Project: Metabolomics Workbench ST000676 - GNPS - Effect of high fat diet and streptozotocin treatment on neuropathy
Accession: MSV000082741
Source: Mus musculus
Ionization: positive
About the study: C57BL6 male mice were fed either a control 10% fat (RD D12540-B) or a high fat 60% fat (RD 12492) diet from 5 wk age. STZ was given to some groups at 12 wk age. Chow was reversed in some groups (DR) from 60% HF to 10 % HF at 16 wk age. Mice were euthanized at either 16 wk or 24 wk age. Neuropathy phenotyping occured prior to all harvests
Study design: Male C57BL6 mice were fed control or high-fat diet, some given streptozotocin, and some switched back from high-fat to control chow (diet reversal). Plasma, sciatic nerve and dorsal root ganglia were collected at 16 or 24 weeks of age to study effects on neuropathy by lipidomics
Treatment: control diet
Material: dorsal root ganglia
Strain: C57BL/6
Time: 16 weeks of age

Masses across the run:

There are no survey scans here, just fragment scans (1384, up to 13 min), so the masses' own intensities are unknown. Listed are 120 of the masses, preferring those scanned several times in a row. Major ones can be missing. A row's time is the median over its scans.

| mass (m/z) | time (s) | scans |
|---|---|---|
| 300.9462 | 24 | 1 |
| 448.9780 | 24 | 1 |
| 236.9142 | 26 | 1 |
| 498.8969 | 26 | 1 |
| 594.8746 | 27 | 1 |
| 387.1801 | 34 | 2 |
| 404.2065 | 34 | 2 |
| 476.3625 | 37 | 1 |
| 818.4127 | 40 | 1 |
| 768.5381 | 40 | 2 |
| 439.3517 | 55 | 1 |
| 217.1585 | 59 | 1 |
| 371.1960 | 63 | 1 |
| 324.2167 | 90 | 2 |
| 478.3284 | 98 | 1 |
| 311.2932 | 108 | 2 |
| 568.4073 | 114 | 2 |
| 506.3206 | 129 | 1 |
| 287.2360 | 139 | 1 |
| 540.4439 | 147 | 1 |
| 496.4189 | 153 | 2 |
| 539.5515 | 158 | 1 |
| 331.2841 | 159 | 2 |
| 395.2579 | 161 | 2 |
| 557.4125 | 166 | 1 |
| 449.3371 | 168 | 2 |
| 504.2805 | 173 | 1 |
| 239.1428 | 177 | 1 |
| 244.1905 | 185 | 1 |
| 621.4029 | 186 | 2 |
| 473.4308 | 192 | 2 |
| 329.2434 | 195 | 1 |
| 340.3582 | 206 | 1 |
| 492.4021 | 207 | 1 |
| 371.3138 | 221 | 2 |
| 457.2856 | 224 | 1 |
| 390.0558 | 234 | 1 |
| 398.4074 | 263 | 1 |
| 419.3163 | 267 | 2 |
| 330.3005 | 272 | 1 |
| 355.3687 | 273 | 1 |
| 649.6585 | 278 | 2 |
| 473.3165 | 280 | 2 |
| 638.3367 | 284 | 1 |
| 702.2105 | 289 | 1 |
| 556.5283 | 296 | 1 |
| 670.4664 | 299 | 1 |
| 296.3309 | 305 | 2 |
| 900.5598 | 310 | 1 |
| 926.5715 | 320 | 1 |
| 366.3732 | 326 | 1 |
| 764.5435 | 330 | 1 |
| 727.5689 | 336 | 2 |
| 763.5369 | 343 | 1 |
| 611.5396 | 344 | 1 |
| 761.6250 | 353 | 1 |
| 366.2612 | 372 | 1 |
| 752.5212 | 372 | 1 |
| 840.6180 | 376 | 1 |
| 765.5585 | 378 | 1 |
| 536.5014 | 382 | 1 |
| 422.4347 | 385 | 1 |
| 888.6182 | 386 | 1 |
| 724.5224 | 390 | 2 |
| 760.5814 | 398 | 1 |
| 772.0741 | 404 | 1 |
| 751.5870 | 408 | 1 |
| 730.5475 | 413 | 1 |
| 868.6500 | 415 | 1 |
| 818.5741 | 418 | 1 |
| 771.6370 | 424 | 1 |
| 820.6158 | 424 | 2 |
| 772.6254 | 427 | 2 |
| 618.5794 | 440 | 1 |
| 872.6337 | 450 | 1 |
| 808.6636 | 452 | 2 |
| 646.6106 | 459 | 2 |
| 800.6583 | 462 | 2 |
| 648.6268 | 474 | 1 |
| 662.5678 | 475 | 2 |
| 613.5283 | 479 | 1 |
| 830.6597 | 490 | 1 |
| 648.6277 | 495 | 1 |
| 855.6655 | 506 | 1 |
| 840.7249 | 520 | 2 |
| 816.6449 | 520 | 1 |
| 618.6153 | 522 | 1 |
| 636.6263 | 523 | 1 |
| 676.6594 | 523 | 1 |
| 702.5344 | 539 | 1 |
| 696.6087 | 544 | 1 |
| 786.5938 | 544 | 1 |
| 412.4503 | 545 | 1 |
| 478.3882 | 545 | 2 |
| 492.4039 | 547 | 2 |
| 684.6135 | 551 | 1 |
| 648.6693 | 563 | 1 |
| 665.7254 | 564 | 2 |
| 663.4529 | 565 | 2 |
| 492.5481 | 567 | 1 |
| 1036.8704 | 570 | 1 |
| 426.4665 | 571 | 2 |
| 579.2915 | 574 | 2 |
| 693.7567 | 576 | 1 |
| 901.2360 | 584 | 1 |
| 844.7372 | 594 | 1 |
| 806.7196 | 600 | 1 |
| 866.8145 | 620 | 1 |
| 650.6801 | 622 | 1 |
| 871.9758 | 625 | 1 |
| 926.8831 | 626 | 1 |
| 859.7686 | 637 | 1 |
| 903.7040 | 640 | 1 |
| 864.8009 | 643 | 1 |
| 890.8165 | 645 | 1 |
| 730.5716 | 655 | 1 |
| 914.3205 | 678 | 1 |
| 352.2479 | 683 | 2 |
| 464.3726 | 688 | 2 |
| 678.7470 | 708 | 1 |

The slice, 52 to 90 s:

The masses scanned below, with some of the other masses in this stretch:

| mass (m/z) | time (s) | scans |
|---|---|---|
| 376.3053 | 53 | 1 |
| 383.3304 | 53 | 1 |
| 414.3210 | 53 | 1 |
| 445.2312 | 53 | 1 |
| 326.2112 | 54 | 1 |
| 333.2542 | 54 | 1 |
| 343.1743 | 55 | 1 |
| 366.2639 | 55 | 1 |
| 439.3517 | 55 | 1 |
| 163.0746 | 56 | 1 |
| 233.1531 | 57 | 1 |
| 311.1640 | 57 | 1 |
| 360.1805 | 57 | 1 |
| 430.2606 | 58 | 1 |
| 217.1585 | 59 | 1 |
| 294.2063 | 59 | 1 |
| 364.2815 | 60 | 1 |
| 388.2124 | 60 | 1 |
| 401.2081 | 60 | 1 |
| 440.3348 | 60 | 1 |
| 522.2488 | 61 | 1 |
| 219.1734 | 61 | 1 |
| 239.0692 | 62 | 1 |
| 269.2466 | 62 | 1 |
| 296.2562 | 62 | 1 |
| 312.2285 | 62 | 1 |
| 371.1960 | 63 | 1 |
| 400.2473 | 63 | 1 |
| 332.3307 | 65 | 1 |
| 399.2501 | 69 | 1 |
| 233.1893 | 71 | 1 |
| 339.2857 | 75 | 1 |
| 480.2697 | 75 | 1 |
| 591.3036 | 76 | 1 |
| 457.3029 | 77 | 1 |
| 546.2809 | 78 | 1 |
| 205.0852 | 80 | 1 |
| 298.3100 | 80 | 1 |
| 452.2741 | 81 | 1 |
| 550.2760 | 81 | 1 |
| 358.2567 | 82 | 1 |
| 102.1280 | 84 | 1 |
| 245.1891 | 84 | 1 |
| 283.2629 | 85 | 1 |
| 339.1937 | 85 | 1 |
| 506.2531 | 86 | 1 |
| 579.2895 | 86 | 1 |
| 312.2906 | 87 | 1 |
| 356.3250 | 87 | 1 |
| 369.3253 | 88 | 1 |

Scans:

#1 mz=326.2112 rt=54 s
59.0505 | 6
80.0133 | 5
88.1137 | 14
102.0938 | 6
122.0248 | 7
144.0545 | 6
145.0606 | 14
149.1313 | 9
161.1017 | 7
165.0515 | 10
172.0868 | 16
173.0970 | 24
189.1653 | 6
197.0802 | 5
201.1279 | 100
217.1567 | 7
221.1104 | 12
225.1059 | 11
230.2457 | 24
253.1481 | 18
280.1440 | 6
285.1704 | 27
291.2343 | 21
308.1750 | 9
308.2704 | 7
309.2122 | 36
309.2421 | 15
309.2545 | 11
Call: Tentative composition C21H28NO2+.

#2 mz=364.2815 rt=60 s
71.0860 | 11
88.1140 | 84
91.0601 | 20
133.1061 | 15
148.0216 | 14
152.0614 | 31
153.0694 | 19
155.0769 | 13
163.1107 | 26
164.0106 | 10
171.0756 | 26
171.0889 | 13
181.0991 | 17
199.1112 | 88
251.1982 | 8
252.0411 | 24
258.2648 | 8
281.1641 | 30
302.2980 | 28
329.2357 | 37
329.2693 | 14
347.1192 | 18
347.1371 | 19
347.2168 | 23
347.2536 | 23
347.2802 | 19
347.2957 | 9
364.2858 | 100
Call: Tentative composition C22H38NO3+. A better scan would help confirm this.

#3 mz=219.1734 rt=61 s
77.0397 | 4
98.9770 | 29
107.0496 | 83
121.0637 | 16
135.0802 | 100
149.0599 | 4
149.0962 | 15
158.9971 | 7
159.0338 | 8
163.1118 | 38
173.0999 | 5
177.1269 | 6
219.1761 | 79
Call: Tentative formulas, best first: C15H23O+, score 0.81. Assuming C15H23O+: peaks explained: 177.1269 C12H17O+, 163.1118 C11H15O+, 149.0962 C10H13O+, 135.0802 C9H11O+, 121.0637 C8H9O+, 107.0496 C7H7O+, 77.0397 C6H5+. Losses from the precursor: C4H8 to 163.1118.

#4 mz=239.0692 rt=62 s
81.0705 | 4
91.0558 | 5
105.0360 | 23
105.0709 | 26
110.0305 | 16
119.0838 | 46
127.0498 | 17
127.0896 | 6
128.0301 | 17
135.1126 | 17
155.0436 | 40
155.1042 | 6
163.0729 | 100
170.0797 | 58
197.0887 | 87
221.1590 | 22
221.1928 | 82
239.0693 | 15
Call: By mass alone: 105.0709 C8H9+.

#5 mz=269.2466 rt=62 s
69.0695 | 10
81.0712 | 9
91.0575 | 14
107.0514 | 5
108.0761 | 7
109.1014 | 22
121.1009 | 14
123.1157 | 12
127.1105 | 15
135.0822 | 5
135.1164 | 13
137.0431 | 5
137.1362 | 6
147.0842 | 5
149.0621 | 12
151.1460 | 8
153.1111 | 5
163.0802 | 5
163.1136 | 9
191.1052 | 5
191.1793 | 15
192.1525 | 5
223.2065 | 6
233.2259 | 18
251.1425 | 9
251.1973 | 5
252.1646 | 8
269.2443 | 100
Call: Tentative formulas, best first: C17H33O2+, score 0.57. Assuming C17H33O2+: fragment formulas: 233.2259 C17H29+, 223.2065 C15H27O+, 191.1793 C14H23+, 135.1164 C10H15+, 127.1105 C8H15O+, 123.1157 C9H15+, 121.1009 C9H13+, 109.1014 C8H13+, 69.0695 C5H9+. Losses from the precursor: 2 H2O to 233.2259, C2H6O to 223.2065.

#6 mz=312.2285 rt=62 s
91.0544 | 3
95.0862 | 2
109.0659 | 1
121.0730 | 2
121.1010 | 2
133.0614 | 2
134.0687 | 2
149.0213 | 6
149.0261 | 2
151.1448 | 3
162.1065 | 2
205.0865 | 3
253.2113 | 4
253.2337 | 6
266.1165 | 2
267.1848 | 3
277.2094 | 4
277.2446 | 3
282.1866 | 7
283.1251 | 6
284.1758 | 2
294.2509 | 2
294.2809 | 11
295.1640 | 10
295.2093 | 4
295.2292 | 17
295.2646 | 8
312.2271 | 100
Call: By mass alone: 121.1010 C9H13+, 109.0659 C7H9O+, 95.0862 C7H11+, 91.0544 C7H7+.

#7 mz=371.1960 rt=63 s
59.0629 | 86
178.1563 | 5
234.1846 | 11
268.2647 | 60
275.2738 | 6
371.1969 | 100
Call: Ion formula C21H27N2O4+; adduct and structure open. This ion alone may not settle the call.

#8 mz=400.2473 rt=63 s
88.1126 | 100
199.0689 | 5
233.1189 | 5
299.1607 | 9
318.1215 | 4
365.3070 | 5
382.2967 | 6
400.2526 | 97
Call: Tentative formulas, best first: C17H39NO7P+, score 0.11. By mass alone: 88.1126 C5H14N+.

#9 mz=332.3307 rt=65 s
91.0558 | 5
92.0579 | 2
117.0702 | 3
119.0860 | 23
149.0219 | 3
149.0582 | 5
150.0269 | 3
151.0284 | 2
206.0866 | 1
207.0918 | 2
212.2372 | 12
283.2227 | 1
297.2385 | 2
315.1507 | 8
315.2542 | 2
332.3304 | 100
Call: [M]+ of C23H42N; a weak lead is dodecyl-[(4-ethylphenyl)methyl]-dimethylazanium, CCCCCCCCCCCC[N+](C)(C)Cc1ccc(CC)cc1 or something close to it. Class: Benzene and substituted derivatives.
Fragment ions: m/z 332.3304 precursor | m/z 212.2372 C14H30N+ | m/z 119.0860 C9H11+ | m/z 117.0702 C9H9+

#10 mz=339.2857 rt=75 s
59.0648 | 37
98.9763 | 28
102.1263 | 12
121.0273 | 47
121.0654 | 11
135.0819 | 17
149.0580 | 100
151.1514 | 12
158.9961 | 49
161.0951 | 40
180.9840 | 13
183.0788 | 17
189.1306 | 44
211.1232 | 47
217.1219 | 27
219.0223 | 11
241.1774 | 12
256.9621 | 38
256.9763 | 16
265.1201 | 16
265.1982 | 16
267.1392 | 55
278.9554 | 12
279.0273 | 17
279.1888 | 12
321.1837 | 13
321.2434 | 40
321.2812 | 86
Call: By mass alone: 121.0654 C8H9O+.

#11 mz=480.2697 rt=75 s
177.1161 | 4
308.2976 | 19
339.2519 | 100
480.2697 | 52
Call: Tentative composition C22H43NO8P+. Class: Glycerophospholipids. A better scan would help confirm this.
Fragment ions: m/z 480.2697 precursor | m/z 339.2519 C20H35O4+

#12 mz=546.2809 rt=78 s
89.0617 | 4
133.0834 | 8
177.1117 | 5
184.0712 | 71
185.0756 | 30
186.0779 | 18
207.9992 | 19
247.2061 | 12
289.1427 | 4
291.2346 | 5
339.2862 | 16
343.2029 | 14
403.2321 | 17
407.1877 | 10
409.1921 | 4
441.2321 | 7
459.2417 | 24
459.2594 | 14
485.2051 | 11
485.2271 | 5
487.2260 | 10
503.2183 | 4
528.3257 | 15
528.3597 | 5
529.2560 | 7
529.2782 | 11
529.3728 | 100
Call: Tentative composition C26H45NO9P+. This spectrum alone may not be enough to confirm it.

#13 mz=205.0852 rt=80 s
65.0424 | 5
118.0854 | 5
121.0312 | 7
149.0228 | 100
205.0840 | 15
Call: [M+H-H2O]+ of C12H14O4; best candidate, uncertain: Monobutyl phthalate, CCCCOC(=O)c1ccccc1C(=O)O. Class: Benzene and substituted derivatives. A better scan would help confirm this.
Fragment ions: m/z 205.0840 precursor | m/z 149.0228 C8H5O3+
Chance of each structure for C12H14O4 [M+H-H2O]+: Monobutyl phthalate, CCCCOC(=O)c1ccccc1C(=O)O 51% | not listed 49%

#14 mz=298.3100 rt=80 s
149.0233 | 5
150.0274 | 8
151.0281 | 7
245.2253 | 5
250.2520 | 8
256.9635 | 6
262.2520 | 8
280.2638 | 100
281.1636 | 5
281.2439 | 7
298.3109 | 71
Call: Tentative composition C19H40NO+. This spectrum alone may not be enough to confirm it.

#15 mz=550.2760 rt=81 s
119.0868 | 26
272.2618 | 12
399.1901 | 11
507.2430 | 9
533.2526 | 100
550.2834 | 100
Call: Losses from the precursor: NH3 to 533.2526.

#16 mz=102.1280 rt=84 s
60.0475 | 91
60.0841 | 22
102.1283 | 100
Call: Tentative composition C6H16N+.

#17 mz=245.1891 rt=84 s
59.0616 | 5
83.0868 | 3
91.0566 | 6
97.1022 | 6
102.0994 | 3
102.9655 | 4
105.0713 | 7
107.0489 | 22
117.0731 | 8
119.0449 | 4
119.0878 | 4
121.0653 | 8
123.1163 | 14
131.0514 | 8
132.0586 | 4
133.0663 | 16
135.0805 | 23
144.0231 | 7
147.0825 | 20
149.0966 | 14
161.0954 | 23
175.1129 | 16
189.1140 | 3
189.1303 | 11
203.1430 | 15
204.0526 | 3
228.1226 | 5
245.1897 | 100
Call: Ion formula C17H25O+; adduct and structure open.
Fragment ions: m/z 245.1897 precursor | m/z 203.1430 C14H19O+ | m/z 175.1129 C12H15O+ | m/z 161.0954 C11H13O+ | m/z 149.0966 C10H13O+ | m/z 135.0805 C9H11O+ | m/z 123.1163 C9H15+ | m/z 121.0653 C8H9O+ | m/z 107.0489 C7H7O+ | m/z 97.1022 C7H13+

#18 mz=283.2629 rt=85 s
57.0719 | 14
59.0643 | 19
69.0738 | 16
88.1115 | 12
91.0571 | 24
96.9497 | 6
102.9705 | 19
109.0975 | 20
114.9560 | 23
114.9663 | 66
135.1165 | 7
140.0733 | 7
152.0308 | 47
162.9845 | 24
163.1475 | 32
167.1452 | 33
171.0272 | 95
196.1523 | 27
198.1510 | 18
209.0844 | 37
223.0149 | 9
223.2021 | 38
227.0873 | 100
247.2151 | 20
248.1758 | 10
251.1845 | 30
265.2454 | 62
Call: Tentative composition C18H35O2+.

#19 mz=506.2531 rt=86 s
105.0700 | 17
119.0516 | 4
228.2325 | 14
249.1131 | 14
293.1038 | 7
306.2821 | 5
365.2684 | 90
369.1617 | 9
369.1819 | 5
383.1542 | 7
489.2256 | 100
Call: Tentative composition C30H36NO6+.
Fragment ions: m/z 489.2256 C30H33O6+ | m/z 369.1819 C26H25O2+ | m/z 249.1131 C14H17O4+ | m/z 105.0700 C8H9+

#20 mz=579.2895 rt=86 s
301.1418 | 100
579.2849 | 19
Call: Tentative composition C32H44NaO8+. A better scan would help confirm this.

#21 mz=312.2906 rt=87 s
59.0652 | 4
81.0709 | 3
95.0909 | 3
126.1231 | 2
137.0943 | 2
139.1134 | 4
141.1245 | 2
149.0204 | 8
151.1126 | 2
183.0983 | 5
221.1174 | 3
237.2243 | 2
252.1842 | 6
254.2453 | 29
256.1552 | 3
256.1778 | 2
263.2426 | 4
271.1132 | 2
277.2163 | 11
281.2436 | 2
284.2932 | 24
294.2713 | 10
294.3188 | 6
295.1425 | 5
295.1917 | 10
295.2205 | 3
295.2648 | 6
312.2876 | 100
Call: Tentative composition C19H38NO2+.

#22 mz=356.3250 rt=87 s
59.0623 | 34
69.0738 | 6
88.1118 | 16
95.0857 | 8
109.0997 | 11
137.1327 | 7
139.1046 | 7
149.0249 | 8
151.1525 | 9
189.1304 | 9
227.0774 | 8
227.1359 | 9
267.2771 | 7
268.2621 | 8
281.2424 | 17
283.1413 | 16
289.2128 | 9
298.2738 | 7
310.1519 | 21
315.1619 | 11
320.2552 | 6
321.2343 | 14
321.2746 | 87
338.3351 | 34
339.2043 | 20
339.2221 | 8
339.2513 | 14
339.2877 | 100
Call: By mass alone: 137.1327 C10H17+, 95.0857 C7H11+, 88.1118 C5H14N+.

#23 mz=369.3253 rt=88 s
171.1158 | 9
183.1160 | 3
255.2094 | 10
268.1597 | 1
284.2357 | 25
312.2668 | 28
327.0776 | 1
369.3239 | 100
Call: C25H41N2+; most likely C25H40N2 as [M+H]+. No structure assigned.
Fragment ions: m/z 369.3239 precursor | m/z 312.2668 C22H34N+ | m/z 284.2357 C20H30N+ | m/z 255.2094 C19H27+ | m/z 183.1160 C14H15+ | m/z 171.1158 C13H15+

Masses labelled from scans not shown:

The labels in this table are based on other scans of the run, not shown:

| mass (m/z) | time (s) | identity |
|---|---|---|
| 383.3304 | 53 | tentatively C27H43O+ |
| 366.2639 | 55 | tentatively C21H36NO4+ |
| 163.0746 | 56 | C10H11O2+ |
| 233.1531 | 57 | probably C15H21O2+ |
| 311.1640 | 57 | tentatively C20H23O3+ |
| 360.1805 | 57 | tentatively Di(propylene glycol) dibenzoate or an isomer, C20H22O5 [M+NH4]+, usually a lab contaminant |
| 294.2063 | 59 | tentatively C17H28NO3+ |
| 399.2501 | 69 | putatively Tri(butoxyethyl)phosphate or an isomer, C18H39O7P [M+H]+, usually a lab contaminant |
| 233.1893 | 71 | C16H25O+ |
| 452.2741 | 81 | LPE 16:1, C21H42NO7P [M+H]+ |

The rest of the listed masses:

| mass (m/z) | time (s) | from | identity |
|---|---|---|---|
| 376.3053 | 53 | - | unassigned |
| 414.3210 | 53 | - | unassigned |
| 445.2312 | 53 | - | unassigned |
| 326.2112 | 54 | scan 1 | tentatively C21H28NO2+ |
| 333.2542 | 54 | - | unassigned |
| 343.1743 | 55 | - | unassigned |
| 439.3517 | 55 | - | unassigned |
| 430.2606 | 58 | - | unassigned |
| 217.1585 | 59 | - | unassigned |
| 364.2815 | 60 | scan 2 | tentatively C22H38NO3+ |
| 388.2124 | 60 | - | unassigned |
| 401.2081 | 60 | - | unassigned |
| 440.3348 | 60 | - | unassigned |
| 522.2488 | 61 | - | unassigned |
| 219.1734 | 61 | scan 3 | unassigned |
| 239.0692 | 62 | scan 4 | unassigned |
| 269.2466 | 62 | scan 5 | unassigned |
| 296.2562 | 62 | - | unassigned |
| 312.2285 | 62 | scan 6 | unassigned |
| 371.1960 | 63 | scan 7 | probably C21H27N2O4+ |
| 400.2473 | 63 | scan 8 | unassigned |
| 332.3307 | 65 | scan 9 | tentatively dodecyl-[(4-ethylphenyl)methyl]-dimethylazanium or an isomer, C23H42N [M]+, usually a lab contaminant |
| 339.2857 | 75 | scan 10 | unassigned |
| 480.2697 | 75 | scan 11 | tentatively C22H43NO8P+ |
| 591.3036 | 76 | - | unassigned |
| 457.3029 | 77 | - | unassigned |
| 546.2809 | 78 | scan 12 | tentatively C26H45NO9P+ |
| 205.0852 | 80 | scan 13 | tentatively Monobutyl phthalate, C12H14O4 [M+H-H2O]+, usually a lab contaminant |
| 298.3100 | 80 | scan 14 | tentatively C19H40NO+ |
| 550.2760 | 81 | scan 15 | unassigned |
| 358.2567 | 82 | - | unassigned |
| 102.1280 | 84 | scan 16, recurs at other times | tentatively C6H16N+ (perhaps background, or a peak's tail) |
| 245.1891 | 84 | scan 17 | C17H25O+ |
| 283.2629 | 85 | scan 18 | tentatively C18H35O2+ |
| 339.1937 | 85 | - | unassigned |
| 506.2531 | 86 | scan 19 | tentatively C30H36NO6+ |
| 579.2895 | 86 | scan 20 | tentatively C32H44NaO8+ |
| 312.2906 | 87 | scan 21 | tentatively C19H38NO2+ |
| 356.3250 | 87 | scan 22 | unassigned |
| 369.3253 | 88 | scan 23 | probably C25H40N2 [M+H]+ |